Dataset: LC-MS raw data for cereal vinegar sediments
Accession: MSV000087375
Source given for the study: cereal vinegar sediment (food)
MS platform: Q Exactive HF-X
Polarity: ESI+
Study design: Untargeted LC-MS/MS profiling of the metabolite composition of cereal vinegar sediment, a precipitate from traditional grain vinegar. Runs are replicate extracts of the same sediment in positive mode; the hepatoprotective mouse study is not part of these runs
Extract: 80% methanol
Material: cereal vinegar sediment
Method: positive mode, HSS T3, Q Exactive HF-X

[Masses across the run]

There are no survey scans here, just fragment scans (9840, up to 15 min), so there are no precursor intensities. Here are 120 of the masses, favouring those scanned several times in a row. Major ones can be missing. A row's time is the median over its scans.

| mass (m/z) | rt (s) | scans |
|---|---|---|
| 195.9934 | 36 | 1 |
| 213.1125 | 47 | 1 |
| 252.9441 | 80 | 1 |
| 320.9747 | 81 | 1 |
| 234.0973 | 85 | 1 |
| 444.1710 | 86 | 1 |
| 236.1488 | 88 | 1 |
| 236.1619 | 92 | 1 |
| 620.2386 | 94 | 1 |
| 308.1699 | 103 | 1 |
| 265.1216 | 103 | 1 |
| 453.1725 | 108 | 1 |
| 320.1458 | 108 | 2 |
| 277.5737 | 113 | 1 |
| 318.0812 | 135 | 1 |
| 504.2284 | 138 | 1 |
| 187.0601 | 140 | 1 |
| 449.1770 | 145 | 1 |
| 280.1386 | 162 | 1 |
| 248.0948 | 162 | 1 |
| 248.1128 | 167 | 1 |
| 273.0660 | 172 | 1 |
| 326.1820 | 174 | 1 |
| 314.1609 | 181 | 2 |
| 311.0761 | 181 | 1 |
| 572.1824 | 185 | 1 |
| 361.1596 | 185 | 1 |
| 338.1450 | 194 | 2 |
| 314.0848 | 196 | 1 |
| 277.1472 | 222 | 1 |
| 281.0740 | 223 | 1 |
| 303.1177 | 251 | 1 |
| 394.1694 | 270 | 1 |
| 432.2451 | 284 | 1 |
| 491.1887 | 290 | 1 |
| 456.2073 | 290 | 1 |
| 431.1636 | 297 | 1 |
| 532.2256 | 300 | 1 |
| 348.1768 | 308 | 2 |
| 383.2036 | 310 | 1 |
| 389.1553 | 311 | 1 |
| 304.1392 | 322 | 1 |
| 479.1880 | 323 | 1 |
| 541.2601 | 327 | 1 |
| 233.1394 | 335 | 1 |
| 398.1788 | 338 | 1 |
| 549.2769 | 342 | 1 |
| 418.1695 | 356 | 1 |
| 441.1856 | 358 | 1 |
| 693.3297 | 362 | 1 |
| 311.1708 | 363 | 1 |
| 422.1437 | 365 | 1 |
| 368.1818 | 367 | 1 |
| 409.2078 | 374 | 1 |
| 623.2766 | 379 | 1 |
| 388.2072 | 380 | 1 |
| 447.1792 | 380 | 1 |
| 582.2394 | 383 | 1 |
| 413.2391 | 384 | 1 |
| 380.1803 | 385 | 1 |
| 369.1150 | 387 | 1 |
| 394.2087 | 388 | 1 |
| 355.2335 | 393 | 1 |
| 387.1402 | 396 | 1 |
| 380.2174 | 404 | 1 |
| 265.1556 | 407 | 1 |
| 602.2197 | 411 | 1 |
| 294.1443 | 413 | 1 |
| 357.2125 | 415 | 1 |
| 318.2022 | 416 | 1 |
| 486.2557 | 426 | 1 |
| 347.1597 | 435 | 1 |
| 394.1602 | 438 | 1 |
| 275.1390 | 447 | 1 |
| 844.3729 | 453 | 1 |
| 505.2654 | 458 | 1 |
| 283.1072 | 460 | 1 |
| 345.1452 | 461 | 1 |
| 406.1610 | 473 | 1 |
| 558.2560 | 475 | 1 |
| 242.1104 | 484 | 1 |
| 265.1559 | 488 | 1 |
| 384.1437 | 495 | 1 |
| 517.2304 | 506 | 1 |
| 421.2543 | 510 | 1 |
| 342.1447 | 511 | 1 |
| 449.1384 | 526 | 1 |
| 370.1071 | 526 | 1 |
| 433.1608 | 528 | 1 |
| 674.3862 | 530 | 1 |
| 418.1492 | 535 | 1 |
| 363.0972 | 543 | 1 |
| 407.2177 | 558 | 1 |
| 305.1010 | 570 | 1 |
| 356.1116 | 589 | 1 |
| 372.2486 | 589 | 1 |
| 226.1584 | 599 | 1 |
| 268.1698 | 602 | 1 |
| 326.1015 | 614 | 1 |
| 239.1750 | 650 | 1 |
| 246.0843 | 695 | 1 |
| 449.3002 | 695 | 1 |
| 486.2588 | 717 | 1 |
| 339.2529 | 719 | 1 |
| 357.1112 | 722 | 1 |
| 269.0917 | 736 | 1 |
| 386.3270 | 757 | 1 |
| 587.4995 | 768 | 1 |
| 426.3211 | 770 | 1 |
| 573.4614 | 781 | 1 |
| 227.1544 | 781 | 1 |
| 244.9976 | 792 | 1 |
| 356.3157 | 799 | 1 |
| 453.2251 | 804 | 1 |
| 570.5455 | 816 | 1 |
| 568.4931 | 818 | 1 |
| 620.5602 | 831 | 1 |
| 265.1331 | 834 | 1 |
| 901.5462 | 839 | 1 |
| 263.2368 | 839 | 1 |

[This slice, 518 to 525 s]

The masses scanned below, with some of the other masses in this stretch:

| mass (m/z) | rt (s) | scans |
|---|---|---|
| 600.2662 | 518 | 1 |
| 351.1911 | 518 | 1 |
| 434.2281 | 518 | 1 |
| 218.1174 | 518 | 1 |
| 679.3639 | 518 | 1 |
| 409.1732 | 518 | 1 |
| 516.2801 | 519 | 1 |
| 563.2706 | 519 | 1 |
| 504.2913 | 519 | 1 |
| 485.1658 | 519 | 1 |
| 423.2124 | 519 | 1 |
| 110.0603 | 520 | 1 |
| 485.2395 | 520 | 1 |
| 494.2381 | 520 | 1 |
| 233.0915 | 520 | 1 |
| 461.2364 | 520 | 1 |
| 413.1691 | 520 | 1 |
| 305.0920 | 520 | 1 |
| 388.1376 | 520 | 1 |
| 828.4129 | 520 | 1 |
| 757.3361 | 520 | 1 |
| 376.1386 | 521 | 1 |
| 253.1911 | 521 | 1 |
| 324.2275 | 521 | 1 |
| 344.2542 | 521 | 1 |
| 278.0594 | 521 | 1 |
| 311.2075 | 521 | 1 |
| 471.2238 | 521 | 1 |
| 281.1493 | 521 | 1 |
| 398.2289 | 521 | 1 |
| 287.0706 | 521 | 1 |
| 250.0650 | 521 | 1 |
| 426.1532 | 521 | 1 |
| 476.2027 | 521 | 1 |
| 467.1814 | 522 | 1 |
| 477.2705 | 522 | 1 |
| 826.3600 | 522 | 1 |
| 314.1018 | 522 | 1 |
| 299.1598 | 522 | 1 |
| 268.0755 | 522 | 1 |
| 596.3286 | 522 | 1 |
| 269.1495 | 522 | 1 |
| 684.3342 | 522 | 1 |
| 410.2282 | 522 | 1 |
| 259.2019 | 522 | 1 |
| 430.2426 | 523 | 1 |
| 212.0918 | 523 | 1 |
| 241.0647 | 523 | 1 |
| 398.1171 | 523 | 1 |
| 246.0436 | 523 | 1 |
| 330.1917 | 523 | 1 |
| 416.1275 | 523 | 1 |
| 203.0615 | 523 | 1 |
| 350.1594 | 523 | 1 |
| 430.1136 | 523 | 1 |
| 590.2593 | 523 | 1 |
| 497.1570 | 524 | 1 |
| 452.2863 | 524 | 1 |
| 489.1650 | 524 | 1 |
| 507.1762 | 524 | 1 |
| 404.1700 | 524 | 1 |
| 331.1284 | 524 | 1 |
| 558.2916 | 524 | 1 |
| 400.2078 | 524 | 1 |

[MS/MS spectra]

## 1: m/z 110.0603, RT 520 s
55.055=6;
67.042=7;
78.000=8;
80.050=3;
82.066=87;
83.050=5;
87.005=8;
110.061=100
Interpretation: Ion formula C6H8NO+; adduct and structure open. Possibly formed in the source. Confidence 0.92.
Annotated peaks: 110.061 C6H8NO+ precursor; 83.050 C5H7O+ (HCN lost); 82.066 C5H8N+ (CO lost); 55.055 C4H7+ (C2HNO lost)

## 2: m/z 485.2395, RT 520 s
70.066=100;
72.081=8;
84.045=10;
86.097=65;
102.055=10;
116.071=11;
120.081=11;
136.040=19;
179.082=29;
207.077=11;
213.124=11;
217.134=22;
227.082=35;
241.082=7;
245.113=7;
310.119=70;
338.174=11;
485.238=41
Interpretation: Ion formula C25H33N4O6+; adduct and structure open. This ion alone may not settle the call. Confidence 0.91.
Annotated peaks: 485.238 C25H33N4O6+ precursor; 338.174 C18H26O6+•; 310.119 C17H16N3O3+; 245.113 C10H17N2O5+; 241.082 C10H13N2O5+; 227.082 C13H11N2O2+; 217.134 C13H17N2O+; 213.124 C10H17N2O3+; 207.077 C10H11N2O3+; 179.082 C9H11N2O2+; 136.040 C7H6NO2+; 120.081 C8H10N+; 116.071 C5H10NO2+; 102.055 C4H8NO2+; 86.097 C5H12N+; 84.045 C4H6NO+; 72.081 C4H10N+; 70.066 C4H8N+

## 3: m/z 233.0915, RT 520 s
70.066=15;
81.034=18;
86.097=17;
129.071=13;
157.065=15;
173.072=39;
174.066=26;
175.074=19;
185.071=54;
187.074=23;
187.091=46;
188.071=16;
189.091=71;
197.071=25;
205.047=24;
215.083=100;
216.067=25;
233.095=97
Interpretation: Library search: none. Formula candidates: C12H13N2O3+, score 0.94. Top candidate: [M+H]+ of C12H12N2O3. Under C12H13N2O3+: fragments: 216.067 C12H10NO3+, 215.083 C12H11N2O2+, 197.071 C12H9N2O+, 188.071 C11H10NO2+, 185.071 C11H9N2O+, 173.072 C10H9N2O+, 157.065 C11H9O+, 129.071 C10H9+, 81.034 C5H5O+, 70.066 C4H8N+. Mass differences fit NH3 to 216.067, H2O to 215.083, 2 H2O to 197.071, C2H4O2 to 173.072.

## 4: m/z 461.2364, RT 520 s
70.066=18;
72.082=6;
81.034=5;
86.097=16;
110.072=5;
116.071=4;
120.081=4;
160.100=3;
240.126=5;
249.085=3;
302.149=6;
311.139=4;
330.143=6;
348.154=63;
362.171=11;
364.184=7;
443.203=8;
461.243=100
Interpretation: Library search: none. Formula: undetermined. Small ions: 120.081 C8H10N+, 116.071 C5H10NO2+, 110.072 C5H8N3+, 86.097 C5H12N+, 81.034 C5H5O+, 72.082 C4H10N+, 70.066 C4H8N+. Commonly read as 86.097 (leucine or isoleucine immonium), 70.066 (proline immonium), though other structures fit.

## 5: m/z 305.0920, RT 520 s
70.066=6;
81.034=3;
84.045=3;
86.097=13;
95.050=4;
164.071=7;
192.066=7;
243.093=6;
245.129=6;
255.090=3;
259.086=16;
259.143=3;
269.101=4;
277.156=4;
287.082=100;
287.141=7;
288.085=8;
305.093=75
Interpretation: C18H13N2O3+; most likely C18H12N2O3 as [M+H]+. No structure assigned. Confidence 0.75.
Annotated peaks: 305.093 C18H13N2O3+ precursor; 287.082 C18H11N2O2+ (H2O lost); 243.093 C17H11N2+ (CH2O3 lost)

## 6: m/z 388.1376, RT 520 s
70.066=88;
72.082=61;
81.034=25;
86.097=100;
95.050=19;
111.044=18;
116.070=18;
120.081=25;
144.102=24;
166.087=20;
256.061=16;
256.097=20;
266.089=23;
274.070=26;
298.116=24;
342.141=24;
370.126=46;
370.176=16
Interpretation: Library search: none. Formula: undetermined. Mass differences fit C5H8O4 to 256.097. Small ions: 166.087 C9H12NO2+, 144.102 C7H14NO2+, 120.081 C8H10N+, 111.044 C6H7O2+, 95.050 C6H7O+, 86.097 C5H12N+, 81.034 C5H5O+, 72.082 C4H10N+, 70.066 C4H8N+. Commonly read as 120.081 (phenylalanine immonium), 86.097 (leucine or isoleucine immonium), 70.066 (proline immonium), though other structures fit.

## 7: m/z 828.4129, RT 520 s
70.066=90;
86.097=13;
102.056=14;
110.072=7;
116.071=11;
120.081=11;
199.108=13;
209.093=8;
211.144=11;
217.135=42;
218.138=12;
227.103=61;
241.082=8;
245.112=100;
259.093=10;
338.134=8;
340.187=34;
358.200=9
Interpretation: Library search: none. Formula: undetermined. Small ions: 120.081 C8H10N+, 116.071 C5H10NO2+, 110.072 C5H8N3+, 102.056 C4H8NO2+, 86.097 C5H12N+, 70.066 C4H8N+. Commonly read as 70.066 (proline immonium), though other structures fit.

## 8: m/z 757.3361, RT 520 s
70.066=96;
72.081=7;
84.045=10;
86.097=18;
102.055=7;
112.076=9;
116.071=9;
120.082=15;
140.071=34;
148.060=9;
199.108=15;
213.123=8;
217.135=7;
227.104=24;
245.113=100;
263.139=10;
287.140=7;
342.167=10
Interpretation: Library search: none. Formula: undetermined. Small ions: 140.071 C7H10NO2+, 120.082 C8H10N+, 116.071 C5H10NO2+, 112.076 C6H10NO+, 102.055 C4H8NO2+, 86.097 C5H12N+, 84.045 C4H6NO+, 72.081 C4H10N+, 70.066 C4H8N+. Commonly read as 86.097 (leucine or isoleucine immonium), 70.066 (proline immonium), though other structures fit.

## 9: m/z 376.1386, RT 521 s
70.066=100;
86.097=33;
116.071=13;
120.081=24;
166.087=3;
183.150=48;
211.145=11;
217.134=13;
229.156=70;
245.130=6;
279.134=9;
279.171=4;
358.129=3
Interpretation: Tentative composition C19H22NO7+. This ion alone may not settle the call. Confidence 0.83.
Annotated peaks: 120.081 C8H10N+; 116.071 C5H10NO2+; 86.097 C5H12N+; 70.066 C4H8N+

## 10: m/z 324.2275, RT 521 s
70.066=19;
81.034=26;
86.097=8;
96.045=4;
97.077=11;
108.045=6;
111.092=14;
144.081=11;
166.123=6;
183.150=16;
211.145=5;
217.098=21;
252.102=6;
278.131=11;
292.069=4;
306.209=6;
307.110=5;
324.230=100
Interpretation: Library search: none. Formula candidates: C17H30N3O3+, score 0.60. Top candidate: [M+H]+ of C17H29N3O3. Under C17H30N3O3+: peaks explained: 211.145 C11H19N2O2+, 183.150 C10H19N2O+, 166.123 C10H16NO+, 144.081 C10H10N+, 111.092 C6H11N2+, 108.045 C6H6NO+, 97.077 C5H9N2+, 96.045 C5H6NO+, 86.097 C5H12N+, 81.034 C5H5O+, 70.066 C4H8N+.

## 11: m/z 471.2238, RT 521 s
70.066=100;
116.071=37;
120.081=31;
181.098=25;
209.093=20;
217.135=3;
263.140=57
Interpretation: C24H31N4O6+; most likely C24H30N4O6 as [M+H]+. No structure assigned. Confidence 0.95. Class: Polypeptides.
Annotated peaks: 263.140 C14H19N2O3+; 209.093 C10H13N2O3+; 181.098 C9H13N2O2+; 120.081 C8H10N+; 116.071 C5H10NO2+; 70.066 C4H8N+
Structure candidates, most likely first: O=C1CCC(C(=O)N2CCCC2C(=O)NC(Cc2ccccc2)C(=O)N2CCCC2C(=O)O)N1 as [M+H]+ (in silico) 0.07; O=C1CCC(C(=O)N2CCCC2C(=O)N2CCCC2C(=O)NC(Cc2ccccc2)C(=O)O)N1 as [M+H]+ (in silico) 0.05; NC(CCC(=O)O)C(=O)N1CCCC1C(=O)NC(Cc1ccccc1)C(=O)N1CCCC1C(=O)O as [M+H-H2O]+ (in silico) 0.03; not listed 0.85

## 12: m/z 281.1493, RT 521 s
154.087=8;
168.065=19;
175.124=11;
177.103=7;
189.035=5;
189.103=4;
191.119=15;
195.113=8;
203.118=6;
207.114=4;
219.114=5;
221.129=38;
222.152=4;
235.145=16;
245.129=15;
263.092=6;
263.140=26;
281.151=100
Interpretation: Ion formula C14H21N2O4+; adduct and structure open. Possibly formed in the source. Confidence 0.95.
Annotated peaks: 281.151 C14H21N2O4+ precursor; 263.140 C14H19N2O3+ (H2O lost); 245.129 C14H17N2O2+ (2 H2O lost); 235.145 C13H19N2O2+ (CH2O2 lost); 221.129 C12H17N2O2+ (C2H4O2 lost); 219.114 C12H15N2O2+ (C2H6O2 lost); 207.114 C11H15N2O2+ (C3H6O2 lost); 203.118 C12H15N2O+ (C2H6O3 lost); 195.113 C10H15N2O2+ (C4H6O2 lost); 191.119 C11H15N2O+ (C3H6O3 lost); 189.103 C11H13N2O+ (C3H8O3 lost); 177.103 C10H13N2O+; 175.124 C11H15N2+; 154.087 C8H12NO2+

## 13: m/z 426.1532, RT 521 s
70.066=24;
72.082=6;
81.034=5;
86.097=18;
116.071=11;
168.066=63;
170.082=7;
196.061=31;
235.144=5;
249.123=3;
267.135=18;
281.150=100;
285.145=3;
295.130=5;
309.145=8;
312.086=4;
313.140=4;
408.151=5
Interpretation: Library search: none. Formula: undetermined. Small ions: 170.082 C8H12NO3+, 168.066 C8H10NO3+, 116.071 C5H10NO2+, 86.097 C5H12N+, 72.082 C4H10N+, 70.066 C4H8N+. Commonly read as 86.097 (leucine or isoleucine immonium), 70.066 (proline immonium), though other structures fit.

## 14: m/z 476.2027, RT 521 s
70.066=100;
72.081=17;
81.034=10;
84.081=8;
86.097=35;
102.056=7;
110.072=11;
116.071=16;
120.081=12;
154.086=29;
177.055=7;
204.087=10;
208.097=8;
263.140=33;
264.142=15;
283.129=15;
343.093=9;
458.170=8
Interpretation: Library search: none. Formula candidates: C23H30N3O8+, score 0.37. Small ions: 120.081 C8H10N+, 116.071 C5H10NO2+, 110.072 C5H8N3+, 86.097 C5H12N+, 84.081 C5H10N+, 81.034 C5H5O+, 72.081 C4H10N+, 70.066 C4H8N+. Commonly read as 86.097 (leucine or isoleucine immonium), 70.066 (proline immonium), though other structures fit.

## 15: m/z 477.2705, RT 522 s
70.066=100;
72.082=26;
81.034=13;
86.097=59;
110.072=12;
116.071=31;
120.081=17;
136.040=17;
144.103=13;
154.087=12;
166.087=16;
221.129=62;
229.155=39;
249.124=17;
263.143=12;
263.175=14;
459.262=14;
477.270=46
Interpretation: Ion formula C24H37N4O6+; adduct and structure open. Confidence 0.96. Class: Carboxylic acids and derivatives.
Annotated peaks: 477.270 C24H37N4O6+ precursor; 459.262 C24H35N4O5+ (H2O lost); 249.124 C13H17N2O3+; 229.155 C11H21N2O3+; 221.129 C12H17N2O2+; 166.087 C9H12NO2+; 154.087 C8H12NO2+; 144.103 C7H14NO2+; 136.040 C7H6NO2+; 120.081 C8H10N+; 116.071 C5H10NO2+; 110.072 C5H8N3+; 86.097 C5H12N+; 81.034 C5H5O+; 72.082 C4H10N+; 70.066 C4H8N+

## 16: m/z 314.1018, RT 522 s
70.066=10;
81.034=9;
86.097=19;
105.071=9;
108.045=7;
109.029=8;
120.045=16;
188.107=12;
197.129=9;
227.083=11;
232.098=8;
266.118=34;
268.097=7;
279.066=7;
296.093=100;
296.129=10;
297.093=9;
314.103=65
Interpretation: The ion is best explained as C17H16NO5+.
Annotated peaks: 314.103 C17H16NO5+ precursor; 296.093 C17H14NO4+ (H2O lost); 279.066 C17H11O4+ (H2O + NH3 lost); 232.098 C13H14NO3+ (C4H2O2 lost); 120.045 C7H6NO+; 109.029 C6H5O2+; 108.045 C6H6NO+; 105.071 C8H9+; 81.034 C5H5O+; 70.066 C4H8N+

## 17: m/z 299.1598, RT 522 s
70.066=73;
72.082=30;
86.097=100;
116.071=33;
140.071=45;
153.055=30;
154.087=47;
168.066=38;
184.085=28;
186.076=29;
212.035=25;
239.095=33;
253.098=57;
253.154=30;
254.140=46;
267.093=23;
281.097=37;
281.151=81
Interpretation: C14H23N2O5+; most likely C14H22N2O5 as [M+H]+. No structure assigned. Confidence 0.95.
Annotated peaks: 281.151 C14H21N2O4+ (H2O lost); 254.140 C13H20NO4+ (CH3NO lost); 186.076 C8H12NO4+; 184.085 C8H12N2O3+•; 168.066 C8H10NO3+; 154.087 C8H12NO2+; 153.055 C8H9O3+; 140.071 C7H10NO2+; 116.071 C5H10NO2+; 86.097 C5H12N+; 72.082 C4H10N+; 70.066 C4H8N+

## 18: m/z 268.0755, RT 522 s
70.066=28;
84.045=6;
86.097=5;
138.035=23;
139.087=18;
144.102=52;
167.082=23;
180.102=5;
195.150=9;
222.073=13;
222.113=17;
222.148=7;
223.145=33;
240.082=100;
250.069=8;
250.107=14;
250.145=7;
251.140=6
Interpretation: Likely metal adduct ion. Confidence 0.54.

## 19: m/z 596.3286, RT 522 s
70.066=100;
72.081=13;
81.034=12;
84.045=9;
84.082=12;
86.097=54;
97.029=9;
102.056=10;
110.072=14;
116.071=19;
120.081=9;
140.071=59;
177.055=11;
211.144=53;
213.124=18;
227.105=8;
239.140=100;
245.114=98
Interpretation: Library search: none. Formula candidates: C28H46N5O9+, score 0.23. Small ions: 140.071 C7H10NO2+, 120.081 C8H10N+, 116.071 C5H10NO2+, 110.072 C5H8N3+, 102.056 C4H8NO2+, 97.029 C5H5O2+, 86.097 C5H12N+, 84.082 C5H10N+, 84.045 C4H6NO+, 81.034 C5H5O+, 72.081 C4H10N+, 70.066 C4H8N+. Commonly read as 86.097 (leucine or isoleucine immonium), 70.066 (proline immonium), though other structures fit.

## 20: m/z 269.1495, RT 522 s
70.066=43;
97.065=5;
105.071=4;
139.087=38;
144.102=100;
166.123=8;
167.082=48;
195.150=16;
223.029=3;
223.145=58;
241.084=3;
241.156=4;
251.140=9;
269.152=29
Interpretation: C13H21N2O4+; most likely C13H20N2O4 as [M+H]+. No structure assigned. Confidence 0.98. Class: Carboxylic acids and derivatives.
Annotated peaks: 269.152 C13H21N2O4+ precursor; 251.140 C13H19N2O3+ (H2O lost); 241.156 C12H21N2O3+ (CO lost); 223.145 C12H19N2O2+ (CH2O2 lost); 195.150 C11H19N2O+ (C2H2O3 lost); 167.082 C8H11N2O2+; 166.123 C10H16NO+; 144.102 C7H14NO2+; 139.087 C7H11N2O+; 97.065 C6H9O+; 70.066 C4H8N+

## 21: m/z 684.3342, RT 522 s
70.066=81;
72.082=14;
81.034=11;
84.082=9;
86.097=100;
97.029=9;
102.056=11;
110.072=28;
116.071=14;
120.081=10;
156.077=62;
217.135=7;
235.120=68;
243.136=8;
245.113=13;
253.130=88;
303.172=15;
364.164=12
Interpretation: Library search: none. Formula: undetermined. Small ions: 156.077 C6H10N3O2+, 120.081 C8H10N+, 116.071 C5H10NO2+, 110.072 C5H8N3+, 102.056 C4H8NO2+, 97.029 C5H5O2+, 86.097 C5H12N+, 84.082 C5H10N+, 81.034 C5H5O+, 72.082 C4H10N+, 70.066 C4H8N+. Commonly read as 110.072 (histidine immonium), 86.097 (leucine or isoleucine immonium), 70.066 (proline immonium), though other structures fit.

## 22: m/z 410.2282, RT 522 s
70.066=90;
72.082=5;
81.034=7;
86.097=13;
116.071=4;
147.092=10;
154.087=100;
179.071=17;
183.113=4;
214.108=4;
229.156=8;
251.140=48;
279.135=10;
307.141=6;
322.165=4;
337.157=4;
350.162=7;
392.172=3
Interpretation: C20H32N3O6+; most likely C20H31N3O6 as [M+H]+. No structure assigned. Confidence 0.93.
Annotated peaks: 350.162 C18H24NO6+ (C2H8N2 lost); 279.135 C14H19N2O4+; 251.140 C13H19N2O3+; 229.156 C11H21N2O3+; 183.113 C9H15N2O2+; 179.071 C10H11O3+; 154.087 C8H12NO2+; 147.092 C9H11N2+; 86.097 C5H12N+; 81.034 C5H5O+; 72.082 C4H10N+; 70.066 C4H8N+

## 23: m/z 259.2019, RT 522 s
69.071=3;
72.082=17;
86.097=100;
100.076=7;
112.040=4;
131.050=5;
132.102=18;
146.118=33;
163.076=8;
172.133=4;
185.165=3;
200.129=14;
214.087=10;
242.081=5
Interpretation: C13H27N2O3+; most likely C13H26N2O3 as [M+H]+. No structure assigned. Confidence 0.98. Class: Carboxylic acids and derivatives.
Annotated peaks: 200.129 C10H18NO3+ (C3H9N lost); 146.118 C7H16NO2+; 132.102 C6H14NO2+; 131.050 C9H7O+; 100.076 C5H10NO+; 86.097 C5H12N+; 72.082 C4H10N+

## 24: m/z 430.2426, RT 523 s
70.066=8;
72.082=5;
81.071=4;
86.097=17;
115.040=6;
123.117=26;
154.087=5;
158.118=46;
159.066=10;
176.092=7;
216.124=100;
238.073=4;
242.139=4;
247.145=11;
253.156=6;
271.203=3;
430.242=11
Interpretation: Tentative composition C21H36NO8+. Confidence 0.58.
Annotated peaks: 430.242 C21H36NO8+ precursor; 216.124 C10H18NO4+; 176.092 C7H14NO4+; 159.066 C7H11O4+; 158.118 C8H16NO2+; 154.087 C8H12NO2+; 123.117 C9H15+; 115.040 C5H7O3+; 86.097 C5H12N+; 72.082 C4H10N+; 70.066 C4H8N+
Structure candidates for C21H35NO8 [M+H]+, most likely first: CC1(C)CC(OC(=O)CCCC(=O)O)CC(C)(C)N1CCOC(=O)CCCC(=O)O (in silico) 0.14; not listed 0.86

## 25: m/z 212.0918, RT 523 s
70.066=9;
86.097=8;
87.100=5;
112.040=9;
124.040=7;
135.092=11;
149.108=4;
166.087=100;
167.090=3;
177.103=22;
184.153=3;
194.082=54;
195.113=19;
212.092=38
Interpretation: Ion formula C10H14NO4+; adduct and structure open. Confidence 0.98.
Annotated peaks: 212.092 C10H14NO4+ precursor; 194.082 C10H12NO3+ (H2O lost); 166.087 C9H12NO2+ (CH2O2 lost); 124.040 C6H6NO2+ (C4H8O2 lost); 112.040 C5H6NO2+; 70.066 C4H8N+

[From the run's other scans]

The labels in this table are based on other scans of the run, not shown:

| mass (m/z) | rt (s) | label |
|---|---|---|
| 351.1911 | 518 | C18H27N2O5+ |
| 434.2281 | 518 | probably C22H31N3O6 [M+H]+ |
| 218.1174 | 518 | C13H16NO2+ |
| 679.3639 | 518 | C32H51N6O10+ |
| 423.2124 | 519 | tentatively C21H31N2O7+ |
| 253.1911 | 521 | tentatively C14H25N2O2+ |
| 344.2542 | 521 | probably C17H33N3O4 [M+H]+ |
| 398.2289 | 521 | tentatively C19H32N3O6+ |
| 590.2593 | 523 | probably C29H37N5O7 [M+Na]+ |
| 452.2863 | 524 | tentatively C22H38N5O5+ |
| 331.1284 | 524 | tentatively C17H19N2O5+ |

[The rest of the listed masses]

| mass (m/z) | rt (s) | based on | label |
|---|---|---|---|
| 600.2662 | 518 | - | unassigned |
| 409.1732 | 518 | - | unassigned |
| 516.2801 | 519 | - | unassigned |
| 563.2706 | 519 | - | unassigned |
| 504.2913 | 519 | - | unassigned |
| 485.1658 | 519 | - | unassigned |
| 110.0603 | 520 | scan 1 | probably C6H8NO+ |
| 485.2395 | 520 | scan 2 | probably C25H33N4O6+ |
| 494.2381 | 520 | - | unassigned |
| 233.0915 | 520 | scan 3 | unassigned |
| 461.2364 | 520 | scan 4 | unassigned |
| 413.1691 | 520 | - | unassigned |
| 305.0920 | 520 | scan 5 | probably C18H12N2O3 [M+H]+ |
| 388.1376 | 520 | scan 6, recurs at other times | unassigned (perhaps background, or a peak's tail) |
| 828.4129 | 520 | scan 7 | unassigned |
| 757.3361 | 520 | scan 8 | unassigned |
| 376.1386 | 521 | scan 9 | tentatively C19H22NO7+ |
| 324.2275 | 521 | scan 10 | unassigned |
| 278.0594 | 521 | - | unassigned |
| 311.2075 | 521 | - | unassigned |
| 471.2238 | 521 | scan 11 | probably C24H30N4O6 [M+H]+ |
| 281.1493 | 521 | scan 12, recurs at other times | C14H21N2O4+ (perhaps background, or a peak's tail) |
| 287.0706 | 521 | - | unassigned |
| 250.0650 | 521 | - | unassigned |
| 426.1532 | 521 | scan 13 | unassigned |
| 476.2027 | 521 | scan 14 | unassigned |
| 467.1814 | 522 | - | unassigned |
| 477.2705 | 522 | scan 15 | C24H37N4O6+ |
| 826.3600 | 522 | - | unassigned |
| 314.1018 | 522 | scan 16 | C17H16NO5+ |
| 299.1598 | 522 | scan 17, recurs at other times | probably C14H22N2O5 [M+H]+ (perhaps background, or a peak's tail) |
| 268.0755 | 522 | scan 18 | probably a metal adduct ion |
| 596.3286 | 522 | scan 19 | unassigned |
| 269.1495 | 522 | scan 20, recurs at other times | probably C13H20N2O4 [M+H]+ (perhaps background, or a peak's tail) |
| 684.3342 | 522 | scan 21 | unassigned |
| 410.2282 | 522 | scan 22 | probably C20H31N3O6 [M+H]+ |
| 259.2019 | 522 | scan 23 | probably C13H26N2O3 [M+H]+ |
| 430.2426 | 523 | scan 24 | tentatively C21H36NO8+ |
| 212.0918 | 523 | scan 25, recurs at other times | C10H14NO4+ (perhaps background, or a peak's tail) |
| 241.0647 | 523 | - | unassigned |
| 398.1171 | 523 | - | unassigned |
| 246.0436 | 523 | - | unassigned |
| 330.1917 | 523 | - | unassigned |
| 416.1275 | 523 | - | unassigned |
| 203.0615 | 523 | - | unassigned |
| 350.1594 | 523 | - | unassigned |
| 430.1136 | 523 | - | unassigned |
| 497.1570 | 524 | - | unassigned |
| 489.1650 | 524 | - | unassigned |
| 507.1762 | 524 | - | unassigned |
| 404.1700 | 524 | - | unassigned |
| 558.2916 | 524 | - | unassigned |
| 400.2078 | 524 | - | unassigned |